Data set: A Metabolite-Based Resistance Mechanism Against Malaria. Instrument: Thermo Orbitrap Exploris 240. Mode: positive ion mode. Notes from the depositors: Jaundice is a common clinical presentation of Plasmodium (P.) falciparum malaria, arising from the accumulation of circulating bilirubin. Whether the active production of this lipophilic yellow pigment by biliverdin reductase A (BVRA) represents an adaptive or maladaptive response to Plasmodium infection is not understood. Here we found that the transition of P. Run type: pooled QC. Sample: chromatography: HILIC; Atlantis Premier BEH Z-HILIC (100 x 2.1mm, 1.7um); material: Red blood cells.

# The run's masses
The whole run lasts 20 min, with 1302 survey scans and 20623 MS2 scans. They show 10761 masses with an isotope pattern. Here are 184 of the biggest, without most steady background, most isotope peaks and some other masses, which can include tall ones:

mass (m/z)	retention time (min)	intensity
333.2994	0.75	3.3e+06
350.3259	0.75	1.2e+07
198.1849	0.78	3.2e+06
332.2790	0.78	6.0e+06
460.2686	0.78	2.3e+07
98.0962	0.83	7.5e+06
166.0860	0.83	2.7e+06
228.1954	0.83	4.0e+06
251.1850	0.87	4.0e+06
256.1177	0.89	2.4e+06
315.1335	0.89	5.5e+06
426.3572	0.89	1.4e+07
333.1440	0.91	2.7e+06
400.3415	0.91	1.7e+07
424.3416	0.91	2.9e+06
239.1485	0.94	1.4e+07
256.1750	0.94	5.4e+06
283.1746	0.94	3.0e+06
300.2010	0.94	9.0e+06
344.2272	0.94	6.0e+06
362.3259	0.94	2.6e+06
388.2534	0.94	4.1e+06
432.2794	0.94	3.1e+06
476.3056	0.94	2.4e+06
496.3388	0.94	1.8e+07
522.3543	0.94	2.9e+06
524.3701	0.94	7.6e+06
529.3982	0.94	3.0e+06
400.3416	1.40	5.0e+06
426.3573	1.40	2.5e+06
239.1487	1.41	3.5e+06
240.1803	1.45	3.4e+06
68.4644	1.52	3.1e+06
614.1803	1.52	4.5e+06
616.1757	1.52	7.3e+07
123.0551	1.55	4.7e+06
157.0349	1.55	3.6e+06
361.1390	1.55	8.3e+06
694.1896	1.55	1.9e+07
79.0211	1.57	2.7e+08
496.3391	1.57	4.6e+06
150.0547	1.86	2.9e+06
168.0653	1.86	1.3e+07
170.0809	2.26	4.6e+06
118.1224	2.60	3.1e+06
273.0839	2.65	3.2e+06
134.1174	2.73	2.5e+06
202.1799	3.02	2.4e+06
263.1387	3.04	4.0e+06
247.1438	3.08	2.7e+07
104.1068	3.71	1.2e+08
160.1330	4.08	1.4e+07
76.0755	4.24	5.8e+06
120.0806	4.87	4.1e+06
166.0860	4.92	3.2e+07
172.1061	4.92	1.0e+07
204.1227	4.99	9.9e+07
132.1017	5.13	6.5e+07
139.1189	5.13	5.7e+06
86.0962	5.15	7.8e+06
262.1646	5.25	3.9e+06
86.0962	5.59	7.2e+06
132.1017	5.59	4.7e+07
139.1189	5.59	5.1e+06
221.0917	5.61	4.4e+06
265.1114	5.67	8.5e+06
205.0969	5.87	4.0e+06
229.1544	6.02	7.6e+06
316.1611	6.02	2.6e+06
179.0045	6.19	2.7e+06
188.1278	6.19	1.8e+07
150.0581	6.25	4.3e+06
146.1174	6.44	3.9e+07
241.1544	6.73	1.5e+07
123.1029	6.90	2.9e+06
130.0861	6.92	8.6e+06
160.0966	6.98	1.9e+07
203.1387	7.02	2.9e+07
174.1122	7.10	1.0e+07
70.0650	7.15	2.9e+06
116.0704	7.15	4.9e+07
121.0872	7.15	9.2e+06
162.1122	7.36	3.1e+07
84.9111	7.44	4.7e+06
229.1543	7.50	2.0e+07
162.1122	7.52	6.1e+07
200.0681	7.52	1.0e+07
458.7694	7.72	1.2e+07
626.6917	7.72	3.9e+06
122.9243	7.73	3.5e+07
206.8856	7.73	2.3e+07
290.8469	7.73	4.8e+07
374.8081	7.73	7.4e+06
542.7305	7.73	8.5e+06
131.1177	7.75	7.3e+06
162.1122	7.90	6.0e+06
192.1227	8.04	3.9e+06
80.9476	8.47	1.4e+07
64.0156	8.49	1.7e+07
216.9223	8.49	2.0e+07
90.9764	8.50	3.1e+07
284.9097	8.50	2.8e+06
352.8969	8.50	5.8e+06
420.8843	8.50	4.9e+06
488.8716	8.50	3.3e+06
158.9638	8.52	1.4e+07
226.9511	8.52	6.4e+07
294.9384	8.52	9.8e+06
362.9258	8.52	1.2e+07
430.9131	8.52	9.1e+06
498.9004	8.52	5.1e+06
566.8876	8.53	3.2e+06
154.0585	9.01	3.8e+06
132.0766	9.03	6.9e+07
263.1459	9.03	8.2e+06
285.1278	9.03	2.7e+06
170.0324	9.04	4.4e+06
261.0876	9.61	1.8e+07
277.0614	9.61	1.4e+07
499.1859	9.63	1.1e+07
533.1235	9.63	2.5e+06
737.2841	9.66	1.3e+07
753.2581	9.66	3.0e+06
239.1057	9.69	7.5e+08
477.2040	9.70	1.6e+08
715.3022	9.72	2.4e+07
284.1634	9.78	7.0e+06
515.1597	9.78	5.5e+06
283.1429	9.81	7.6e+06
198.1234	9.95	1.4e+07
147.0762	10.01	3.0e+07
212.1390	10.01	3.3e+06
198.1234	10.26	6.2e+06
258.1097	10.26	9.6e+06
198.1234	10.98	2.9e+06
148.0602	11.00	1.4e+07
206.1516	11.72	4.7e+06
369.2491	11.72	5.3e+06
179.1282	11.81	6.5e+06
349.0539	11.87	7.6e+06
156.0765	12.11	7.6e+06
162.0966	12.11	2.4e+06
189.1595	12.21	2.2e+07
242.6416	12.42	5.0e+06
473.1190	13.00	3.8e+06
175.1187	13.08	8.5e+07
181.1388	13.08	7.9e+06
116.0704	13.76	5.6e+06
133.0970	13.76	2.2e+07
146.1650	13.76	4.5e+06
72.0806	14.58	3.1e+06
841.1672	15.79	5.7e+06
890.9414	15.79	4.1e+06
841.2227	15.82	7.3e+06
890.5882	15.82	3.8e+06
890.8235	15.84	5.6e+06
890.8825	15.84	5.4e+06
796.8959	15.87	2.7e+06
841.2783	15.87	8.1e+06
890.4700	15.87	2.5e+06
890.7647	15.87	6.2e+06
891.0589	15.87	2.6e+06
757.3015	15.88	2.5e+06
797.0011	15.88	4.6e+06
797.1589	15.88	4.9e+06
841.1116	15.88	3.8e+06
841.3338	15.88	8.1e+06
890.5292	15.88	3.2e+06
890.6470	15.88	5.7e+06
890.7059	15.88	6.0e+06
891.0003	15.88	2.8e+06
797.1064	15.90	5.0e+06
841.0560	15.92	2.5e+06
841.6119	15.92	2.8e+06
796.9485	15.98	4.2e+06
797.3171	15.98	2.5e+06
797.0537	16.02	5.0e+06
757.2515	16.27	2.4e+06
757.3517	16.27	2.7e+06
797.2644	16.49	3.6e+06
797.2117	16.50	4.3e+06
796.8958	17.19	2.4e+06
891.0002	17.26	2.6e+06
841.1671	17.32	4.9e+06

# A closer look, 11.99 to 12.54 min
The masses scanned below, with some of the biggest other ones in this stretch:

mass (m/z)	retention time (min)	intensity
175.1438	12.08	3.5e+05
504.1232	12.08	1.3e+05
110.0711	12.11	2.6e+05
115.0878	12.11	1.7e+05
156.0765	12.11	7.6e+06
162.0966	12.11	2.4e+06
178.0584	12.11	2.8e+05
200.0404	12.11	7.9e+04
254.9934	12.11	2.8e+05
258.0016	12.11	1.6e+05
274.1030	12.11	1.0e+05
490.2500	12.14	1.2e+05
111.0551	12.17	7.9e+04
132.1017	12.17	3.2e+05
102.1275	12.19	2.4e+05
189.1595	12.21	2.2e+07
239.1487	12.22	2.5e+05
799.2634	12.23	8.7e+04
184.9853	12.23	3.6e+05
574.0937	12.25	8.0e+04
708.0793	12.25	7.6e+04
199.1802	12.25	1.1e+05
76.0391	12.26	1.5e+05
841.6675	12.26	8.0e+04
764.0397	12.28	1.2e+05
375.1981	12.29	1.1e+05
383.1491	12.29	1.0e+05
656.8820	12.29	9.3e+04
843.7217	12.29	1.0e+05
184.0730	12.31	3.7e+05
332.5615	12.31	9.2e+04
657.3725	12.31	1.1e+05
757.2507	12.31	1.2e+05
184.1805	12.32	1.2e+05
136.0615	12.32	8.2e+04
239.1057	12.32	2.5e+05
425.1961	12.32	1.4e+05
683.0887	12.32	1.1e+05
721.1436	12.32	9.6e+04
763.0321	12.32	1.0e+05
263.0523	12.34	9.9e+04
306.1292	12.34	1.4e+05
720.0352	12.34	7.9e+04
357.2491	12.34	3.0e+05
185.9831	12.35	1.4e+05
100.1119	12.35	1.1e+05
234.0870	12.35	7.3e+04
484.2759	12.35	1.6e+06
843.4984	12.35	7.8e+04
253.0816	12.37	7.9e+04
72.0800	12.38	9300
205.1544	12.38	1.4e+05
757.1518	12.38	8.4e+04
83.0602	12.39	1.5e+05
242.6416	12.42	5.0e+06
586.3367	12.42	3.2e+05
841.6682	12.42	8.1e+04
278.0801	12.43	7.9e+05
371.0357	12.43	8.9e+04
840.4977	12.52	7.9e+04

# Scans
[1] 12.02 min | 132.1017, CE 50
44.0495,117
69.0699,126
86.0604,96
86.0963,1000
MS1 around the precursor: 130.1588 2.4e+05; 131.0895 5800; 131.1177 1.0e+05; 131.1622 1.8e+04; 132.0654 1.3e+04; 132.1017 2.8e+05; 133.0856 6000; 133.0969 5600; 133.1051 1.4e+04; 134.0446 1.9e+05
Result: [M+H]+ of C6H13NO2; probably Leucine, CC(C)CC(N)C(=O)O or a near isomer. (p = 0.83).
Fragment ions: 44.0495: C2H6N+ (C4H8O2 lost) | 69.0699: C5H9+ (CH5NO2 lost) | 86.0604: C4H8NO+ (C2H6O lost) | 86.0963: C5H12N+ (CH2O2 lost)

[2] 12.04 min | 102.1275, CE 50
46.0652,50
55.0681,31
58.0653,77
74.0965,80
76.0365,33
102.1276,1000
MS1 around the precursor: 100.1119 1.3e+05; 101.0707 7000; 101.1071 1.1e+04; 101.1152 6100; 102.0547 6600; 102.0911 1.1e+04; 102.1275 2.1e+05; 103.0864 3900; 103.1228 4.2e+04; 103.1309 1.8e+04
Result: Ion C6H16N+, likely [M+H]+ of C6H15N; structure open. (p = 0.83). Likely class: Organonitrogen compounds.
Candidates for C6H15N [M+H]+, with the chance of each: Triethylamine, CCN(CC)CC 41% | hexylamine, CCCCCCN 26% | methanidyl(pentan-2-yl)azanium, [CH2-][NH2+]C(C)CCC 6% | something else 27%
Fragment ions: 46.0652: C2H8N+ (C4H8 lost) | 58.0653: C3H8N+ (C3H8 lost) | 74.0965: C4H12N+ (C2H4 lost) | 102.1276: C6H16N+ (precursor)

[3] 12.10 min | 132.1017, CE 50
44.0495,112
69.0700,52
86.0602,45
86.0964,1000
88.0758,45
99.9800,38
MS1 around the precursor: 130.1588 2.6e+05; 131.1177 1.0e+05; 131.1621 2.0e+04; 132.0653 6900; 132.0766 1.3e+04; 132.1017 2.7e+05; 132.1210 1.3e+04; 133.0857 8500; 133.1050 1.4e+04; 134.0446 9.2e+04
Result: [M+H]+ of C6H13NO2; probably Leucine, CC(C)CC(N)C(=O)O or a near isomer. (p = 0.82).
Fragment ions: 44.0495: C2H6N+ (C4H8O2 lost) | 69.0700: C5H9+ (CH5NO2 lost) | 86.0602: C4H8NO+ (C2H6O lost) | 86.0964: C5H12N+ (CH2O2 lost) | 88.0758: C4H10NO+ (C2H4O lost)

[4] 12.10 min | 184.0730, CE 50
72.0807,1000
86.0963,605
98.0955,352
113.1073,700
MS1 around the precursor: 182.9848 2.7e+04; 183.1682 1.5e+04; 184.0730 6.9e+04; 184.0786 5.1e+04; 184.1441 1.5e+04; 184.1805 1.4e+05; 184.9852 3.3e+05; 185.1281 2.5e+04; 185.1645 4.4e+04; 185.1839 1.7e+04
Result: Best ion formula, uncertain: C5H15NO4P+. (p = 0.68) The spectrum may be mixed.
Fragment ions: 72.0807: C4H10N+ | 86.0963: C5H12N+ (H3PO4 lost)

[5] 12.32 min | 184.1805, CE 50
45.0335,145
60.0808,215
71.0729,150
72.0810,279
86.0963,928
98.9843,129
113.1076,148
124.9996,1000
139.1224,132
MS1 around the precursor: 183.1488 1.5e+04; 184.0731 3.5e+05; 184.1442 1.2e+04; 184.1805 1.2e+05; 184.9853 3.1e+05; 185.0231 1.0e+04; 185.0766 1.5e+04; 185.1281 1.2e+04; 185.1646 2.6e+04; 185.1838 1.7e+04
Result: Best ion formula, uncertain: C10H22N3+. (p = 0.84) The spectrum may be mixed.
Fragment ions: 60.0808: C3H10N+ | 72.0810: C4H10N+ | 86.0963: C5H12N+ (C5H10N2 lost) | 113.1076: C6H13N2+ (C4H9N lost) | 139.1224: C8H15N2+ (C2H7N lost)

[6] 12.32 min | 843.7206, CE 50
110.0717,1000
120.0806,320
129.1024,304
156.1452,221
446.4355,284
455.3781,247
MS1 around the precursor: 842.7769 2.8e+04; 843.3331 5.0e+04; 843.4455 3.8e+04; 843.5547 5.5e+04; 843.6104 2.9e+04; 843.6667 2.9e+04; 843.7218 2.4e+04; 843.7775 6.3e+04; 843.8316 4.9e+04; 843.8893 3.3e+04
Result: Fragments with one fitting formula: 129.1024 C6H13N2O+, 120.0806 C8H10N+, 110.0717 C5H8N3+. Commonly read as 120.0806 (phenylalanine immonium), 110.0717 (histidine immonium), though other structures fit. The spectrum may be mixed.

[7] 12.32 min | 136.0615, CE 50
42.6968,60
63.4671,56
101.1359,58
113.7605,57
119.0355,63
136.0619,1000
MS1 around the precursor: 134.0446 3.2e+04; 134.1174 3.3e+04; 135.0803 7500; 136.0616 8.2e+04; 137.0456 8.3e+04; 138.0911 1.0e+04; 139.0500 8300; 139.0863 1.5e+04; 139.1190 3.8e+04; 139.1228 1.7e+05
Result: Ion formula C5H6N5+; adduct and structure open. This scan alone may not settle the call.

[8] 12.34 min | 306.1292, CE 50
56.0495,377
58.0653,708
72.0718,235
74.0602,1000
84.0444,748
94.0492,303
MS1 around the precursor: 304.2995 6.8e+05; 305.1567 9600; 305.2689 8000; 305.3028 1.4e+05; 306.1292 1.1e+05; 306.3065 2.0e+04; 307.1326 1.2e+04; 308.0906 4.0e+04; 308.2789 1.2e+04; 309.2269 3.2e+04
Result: Ion C11H20N3O7+, likely [M+H]+ of C11H19N3O7; structure open. (p = 0.96).
Fragment ions: 56.0495: C3H6N+ | 58.0653: C3H8N+ | 74.0602: C3H8NO+ | 84.0444: C4H6NO+ | 94.0492: C2H8NO3+

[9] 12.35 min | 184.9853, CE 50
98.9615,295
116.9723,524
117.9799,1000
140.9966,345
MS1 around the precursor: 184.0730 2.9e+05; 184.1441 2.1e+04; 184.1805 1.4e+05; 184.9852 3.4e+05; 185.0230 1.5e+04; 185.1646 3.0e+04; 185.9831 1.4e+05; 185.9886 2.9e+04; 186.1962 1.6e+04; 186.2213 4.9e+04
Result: Reads as inorganic or metal-containing ion. (p = 0.65)

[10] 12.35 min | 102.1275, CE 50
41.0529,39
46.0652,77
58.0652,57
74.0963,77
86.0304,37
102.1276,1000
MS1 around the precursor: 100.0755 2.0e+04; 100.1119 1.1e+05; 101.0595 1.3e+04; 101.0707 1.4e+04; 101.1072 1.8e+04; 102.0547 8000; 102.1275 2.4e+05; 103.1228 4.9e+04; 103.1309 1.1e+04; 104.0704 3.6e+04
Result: Ion C6H16N+, likely [M+H]+ of C6H15N; structure open. (p = 0.84).
Candidates for C6H15N [M+H]+, with the chance of each: Triethylamine, CCN(CC)CC 41% | hexylamine, CCCCCCN 24% | methanidyl(pentan-2-yl)azanium, [CH2-][NH2+]C(C)CCC 7% | something else 28%
Fragment ions: 46.0652: C2H8N+ (C4H8 lost) | 58.0652: C3H8N+ (C3H8 lost) | 74.0963: C4H12N+ (C2H4 lost) | 102.1276: C6H16N+ (precursor)

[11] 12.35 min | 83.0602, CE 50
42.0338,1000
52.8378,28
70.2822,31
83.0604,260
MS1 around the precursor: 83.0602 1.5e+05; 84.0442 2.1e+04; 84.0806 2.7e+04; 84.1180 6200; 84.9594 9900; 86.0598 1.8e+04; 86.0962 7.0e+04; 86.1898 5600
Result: Ion formula C4H7N2+; adduct and structure open. This scan alone may not settle the call. (p = 0.97).
Fragment ions: 42.0338: C2H4N+ (C2H3N lost) | 83.0604: C4H7N2+ (precursor)

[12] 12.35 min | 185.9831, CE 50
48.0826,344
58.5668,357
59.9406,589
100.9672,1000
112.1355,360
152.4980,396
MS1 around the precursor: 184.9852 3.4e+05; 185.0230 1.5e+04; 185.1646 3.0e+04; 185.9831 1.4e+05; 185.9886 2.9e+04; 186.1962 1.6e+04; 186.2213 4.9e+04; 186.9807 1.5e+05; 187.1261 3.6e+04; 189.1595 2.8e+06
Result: Reads as inorganic or metal-containing ion. This scan alone may not settle the call. (p = 0.78)

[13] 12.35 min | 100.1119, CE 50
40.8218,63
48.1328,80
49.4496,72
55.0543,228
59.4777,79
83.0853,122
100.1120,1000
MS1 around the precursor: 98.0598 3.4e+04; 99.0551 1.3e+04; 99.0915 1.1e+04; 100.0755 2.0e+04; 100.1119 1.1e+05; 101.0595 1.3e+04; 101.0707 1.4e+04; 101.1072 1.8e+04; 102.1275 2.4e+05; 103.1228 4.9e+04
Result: Ion formula C6H14N+; adduct and structure open. (p = 1.00).
Fragment ions: 55.0543: C4H7+ (C2H7N lost) | 83.0853: C6H11+ (NH3 lost) | 100.1120: C6H14N+ (precursor)

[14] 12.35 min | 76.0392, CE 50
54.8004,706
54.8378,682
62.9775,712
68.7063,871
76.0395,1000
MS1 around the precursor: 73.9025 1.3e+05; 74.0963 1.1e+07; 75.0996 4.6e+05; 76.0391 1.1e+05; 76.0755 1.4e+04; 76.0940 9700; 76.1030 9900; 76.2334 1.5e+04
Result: Ion formula C2H6NO2+; adduct and structure open. Possibly formed in the source. Much of the strong signal is not assigned to this ion.

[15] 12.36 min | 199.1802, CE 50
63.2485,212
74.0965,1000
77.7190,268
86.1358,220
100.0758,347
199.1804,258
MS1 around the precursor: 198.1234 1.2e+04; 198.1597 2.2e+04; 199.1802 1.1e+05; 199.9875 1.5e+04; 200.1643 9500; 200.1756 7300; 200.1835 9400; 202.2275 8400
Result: Ion C11H23N2O+, likely [M+H]+ of C11H22N2O; structure open. (p = 0.89).
Candidates for C11H22N2O [M+H]+, with the chance of each: 3-cyclohexyl-1,1-diethylurea, CCN(CC)C(=O)NC1CCCCC1 22% | something else 78%
Fragment ions: 74.0965: C4H12N+ | 100.0758: C5H10NO+ (C6H13N lost) | 199.1804: C11H23N2O+ (precursor)

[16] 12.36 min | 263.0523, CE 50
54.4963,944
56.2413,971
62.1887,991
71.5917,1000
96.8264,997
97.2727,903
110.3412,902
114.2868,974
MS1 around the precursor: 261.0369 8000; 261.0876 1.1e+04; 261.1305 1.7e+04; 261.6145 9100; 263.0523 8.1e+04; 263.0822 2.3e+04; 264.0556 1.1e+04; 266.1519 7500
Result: Best ion formula, uncertain: C6H16O9P+. This scan alone may not settle the call. Much of the strong signal is not assigned to this ion.

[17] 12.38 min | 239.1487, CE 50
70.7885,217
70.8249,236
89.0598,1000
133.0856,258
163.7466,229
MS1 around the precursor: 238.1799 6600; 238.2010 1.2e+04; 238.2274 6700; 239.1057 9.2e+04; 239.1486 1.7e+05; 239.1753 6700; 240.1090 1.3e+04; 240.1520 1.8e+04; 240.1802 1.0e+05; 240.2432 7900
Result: Ion C10H23O6+, likely [M+H]+ of C10H22O6; structure open. This scan alone may not settle the call. (p = 0.82).
Candidates for C10H22O6 [M+H]+, with the chance of each: pentaethylene glycol, OCCOCCOCCOCCOCCO 30% | something else 70%
Fragment ions: 89.0598: C4H9O2+ | 133.0856: C6H13O3+

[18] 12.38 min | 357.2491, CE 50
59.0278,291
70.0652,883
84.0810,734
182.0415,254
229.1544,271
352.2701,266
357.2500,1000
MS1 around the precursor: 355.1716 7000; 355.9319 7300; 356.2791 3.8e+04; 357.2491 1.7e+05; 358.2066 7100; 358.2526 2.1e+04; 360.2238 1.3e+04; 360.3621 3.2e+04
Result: Best ion formula, uncertain: C17H33N4O4+. (p = 0.83).
Candidates for C17H32N4O4 [M+H]+, with the chance of each: Lys-Pro-Ile, CCC(C)C(NC(=O)C1CCCN1C(=O)C(N)CCCCN)C(=O)O 9% | Lys-Pro-Leu, CC(C)CC(NC(=O)C1CCCN1C(=O)C(N)CCCCN)C(=O)O 6% | something else 85%
Fragment ions: 70.0652: C4H8N+ | 84.0810: C5H10N+ | 229.1544: C11H21N2O3+ | 357.2500: C17H33N4O4+ (precursor)

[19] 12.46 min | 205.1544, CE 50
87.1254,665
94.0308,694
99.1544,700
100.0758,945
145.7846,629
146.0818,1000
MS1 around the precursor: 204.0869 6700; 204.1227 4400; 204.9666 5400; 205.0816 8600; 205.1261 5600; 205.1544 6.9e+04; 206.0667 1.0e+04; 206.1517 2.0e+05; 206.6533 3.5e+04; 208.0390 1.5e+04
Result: Ion C9H21N2O3+, likely [M+H]+ of C9H20N2O3; structure open. Much of the strong signal is not assigned to this ion.

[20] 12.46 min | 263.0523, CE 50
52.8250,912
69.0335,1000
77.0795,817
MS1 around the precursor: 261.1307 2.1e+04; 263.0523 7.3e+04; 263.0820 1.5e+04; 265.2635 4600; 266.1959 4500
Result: Best ion formula, uncertain: C6H16O9P+. This scan alone may not settle the call. Much of the strong signal is not assigned to this ion.

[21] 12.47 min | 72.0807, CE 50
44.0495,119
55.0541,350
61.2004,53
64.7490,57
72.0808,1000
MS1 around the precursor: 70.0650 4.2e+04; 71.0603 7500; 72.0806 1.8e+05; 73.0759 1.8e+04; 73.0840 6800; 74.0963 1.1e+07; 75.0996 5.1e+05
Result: Ion C4H10N+, likely [M+H]+ of C4H9N; structure open. (p = 0.88).
Candidates, with the chance of each: Pyrrolidine, C1CCNC1 as [M+H]+ 22% | 1-aminobutan-2-ol, CCC(O)CN as [M+H-H2O]+ 3% | something else 75%
Fragment ions: 44.0495: C2H6N+ (C2H4 lost) | 55.0541: C4H7+ (NH3 lost) | 72.0808: C4H10N+ (precursor)

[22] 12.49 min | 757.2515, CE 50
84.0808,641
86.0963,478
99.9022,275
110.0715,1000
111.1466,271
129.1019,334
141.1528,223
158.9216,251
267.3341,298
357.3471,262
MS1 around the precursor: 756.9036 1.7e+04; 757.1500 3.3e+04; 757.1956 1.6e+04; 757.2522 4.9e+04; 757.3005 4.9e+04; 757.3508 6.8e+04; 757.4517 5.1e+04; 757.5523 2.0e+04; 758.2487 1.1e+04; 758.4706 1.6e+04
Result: Fragments with one fitting formula: 129.1019 C6H13N2O+, 110.0715 C5H8N3+, 86.0963 C5H12N+, 84.0808 C5H10N+. Commonly read as 110.0715 (histidine immonium), 86.0963 (leucine or isoleucine immonium), 84.0808 (lysine or pipecolate immonium), though other structures fit. The spectrum may be mixed.

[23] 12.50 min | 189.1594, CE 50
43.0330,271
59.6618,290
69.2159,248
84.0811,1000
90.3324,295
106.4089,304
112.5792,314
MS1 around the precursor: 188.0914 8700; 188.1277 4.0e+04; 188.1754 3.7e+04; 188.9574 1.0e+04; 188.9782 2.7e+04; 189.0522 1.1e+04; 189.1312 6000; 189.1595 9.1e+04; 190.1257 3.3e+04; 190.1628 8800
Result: Ion formula C9H21N2O2+; adduct and structure open. This scan alone may not settle the call. Much of the strong signal is not assigned to this ion.

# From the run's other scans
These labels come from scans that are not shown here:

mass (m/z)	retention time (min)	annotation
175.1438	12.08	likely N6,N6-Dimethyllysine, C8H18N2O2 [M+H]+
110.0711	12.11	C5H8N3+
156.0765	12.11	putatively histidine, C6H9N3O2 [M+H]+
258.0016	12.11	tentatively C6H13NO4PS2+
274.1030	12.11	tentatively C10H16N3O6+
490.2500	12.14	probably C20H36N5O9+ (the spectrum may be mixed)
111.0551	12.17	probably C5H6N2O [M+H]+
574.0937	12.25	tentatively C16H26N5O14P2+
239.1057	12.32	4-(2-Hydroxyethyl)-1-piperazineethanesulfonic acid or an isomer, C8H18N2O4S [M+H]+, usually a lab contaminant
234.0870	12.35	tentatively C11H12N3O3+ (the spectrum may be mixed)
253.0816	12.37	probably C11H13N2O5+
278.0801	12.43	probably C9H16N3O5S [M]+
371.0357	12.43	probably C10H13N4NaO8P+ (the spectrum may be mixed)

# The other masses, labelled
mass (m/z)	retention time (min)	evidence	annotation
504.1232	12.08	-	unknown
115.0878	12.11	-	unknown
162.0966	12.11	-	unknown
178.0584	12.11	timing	probably [M+Na]+ of the molecule that gives 156.0765 (putatively histidine)
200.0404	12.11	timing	probably [M+2Na-H]+ of the molecule that gives 156.0765 (putatively histidine)
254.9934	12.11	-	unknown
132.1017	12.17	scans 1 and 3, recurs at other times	likely Leucine or an isomer, C6H13NO2 [M+H]+ (perhaps background, or a peak's tail)
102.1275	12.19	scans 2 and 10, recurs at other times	probably C6H15N [M+H]+ (perhaps background, or a peak's tail)
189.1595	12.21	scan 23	probably C9H21N2O2+ (the spectrum may be mixed)
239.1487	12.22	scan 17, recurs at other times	probably C10H22O6 [M+H]+ (perhaps background, or a peak's tail)
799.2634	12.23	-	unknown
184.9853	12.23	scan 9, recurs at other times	probably an inorganic or metal-containing ion (perhaps background, or a peak's tail)
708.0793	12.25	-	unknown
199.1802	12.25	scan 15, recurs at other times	probably C11H22N2O [M+H]+ (perhaps background, or a peak's tail)
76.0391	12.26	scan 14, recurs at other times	probably C2H6NO2+ (the spectrum may be mixed) (perhaps background, or a peak's tail)
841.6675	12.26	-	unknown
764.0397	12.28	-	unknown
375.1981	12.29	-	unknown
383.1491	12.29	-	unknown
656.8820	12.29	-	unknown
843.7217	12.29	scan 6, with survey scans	probably an isotope peak of 843.3879
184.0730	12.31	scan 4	tentatively C5H15NO4P+ (the spectrum may be mixed)
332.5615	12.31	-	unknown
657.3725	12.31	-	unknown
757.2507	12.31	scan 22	unknown
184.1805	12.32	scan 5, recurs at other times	tentatively C10H22N3+ (the spectrum may be mixed) (perhaps background, or a peak's tail)
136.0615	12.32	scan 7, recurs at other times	probably C5H6N5+ (perhaps background, or a peak's tail)
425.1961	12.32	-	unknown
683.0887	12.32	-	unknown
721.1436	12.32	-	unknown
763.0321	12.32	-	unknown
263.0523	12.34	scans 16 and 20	tentatively C6H16O9P+ (the spectrum may be mixed)
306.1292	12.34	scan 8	probably C11H19N3O7 [M+H]+
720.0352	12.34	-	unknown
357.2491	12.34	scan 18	tentatively C17H33N4O4+
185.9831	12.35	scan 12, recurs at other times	probably an inorganic or metal-containing ion (perhaps background, or a peak's tail)
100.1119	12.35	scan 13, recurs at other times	C6H14N+ (perhaps background, or a peak's tail)
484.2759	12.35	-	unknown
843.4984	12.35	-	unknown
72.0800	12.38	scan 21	probably C4H9N [M+H]+
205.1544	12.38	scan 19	probably C9H20N2O3 [M+H]+ (the spectrum may be mixed)
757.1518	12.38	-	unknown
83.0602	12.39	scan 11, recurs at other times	probably C4H7N2+ (perhaps background, or a peak's tail)
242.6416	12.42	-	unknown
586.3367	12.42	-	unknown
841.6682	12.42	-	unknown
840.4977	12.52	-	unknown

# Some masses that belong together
- At 12.11 min, 3 masses probably come from one molecule, putatively histidine (C6H9N3O2): 156.0765 [M+H]+, 178.0584 [M+Na]+ and 200.0404 [M+2Na-H]+.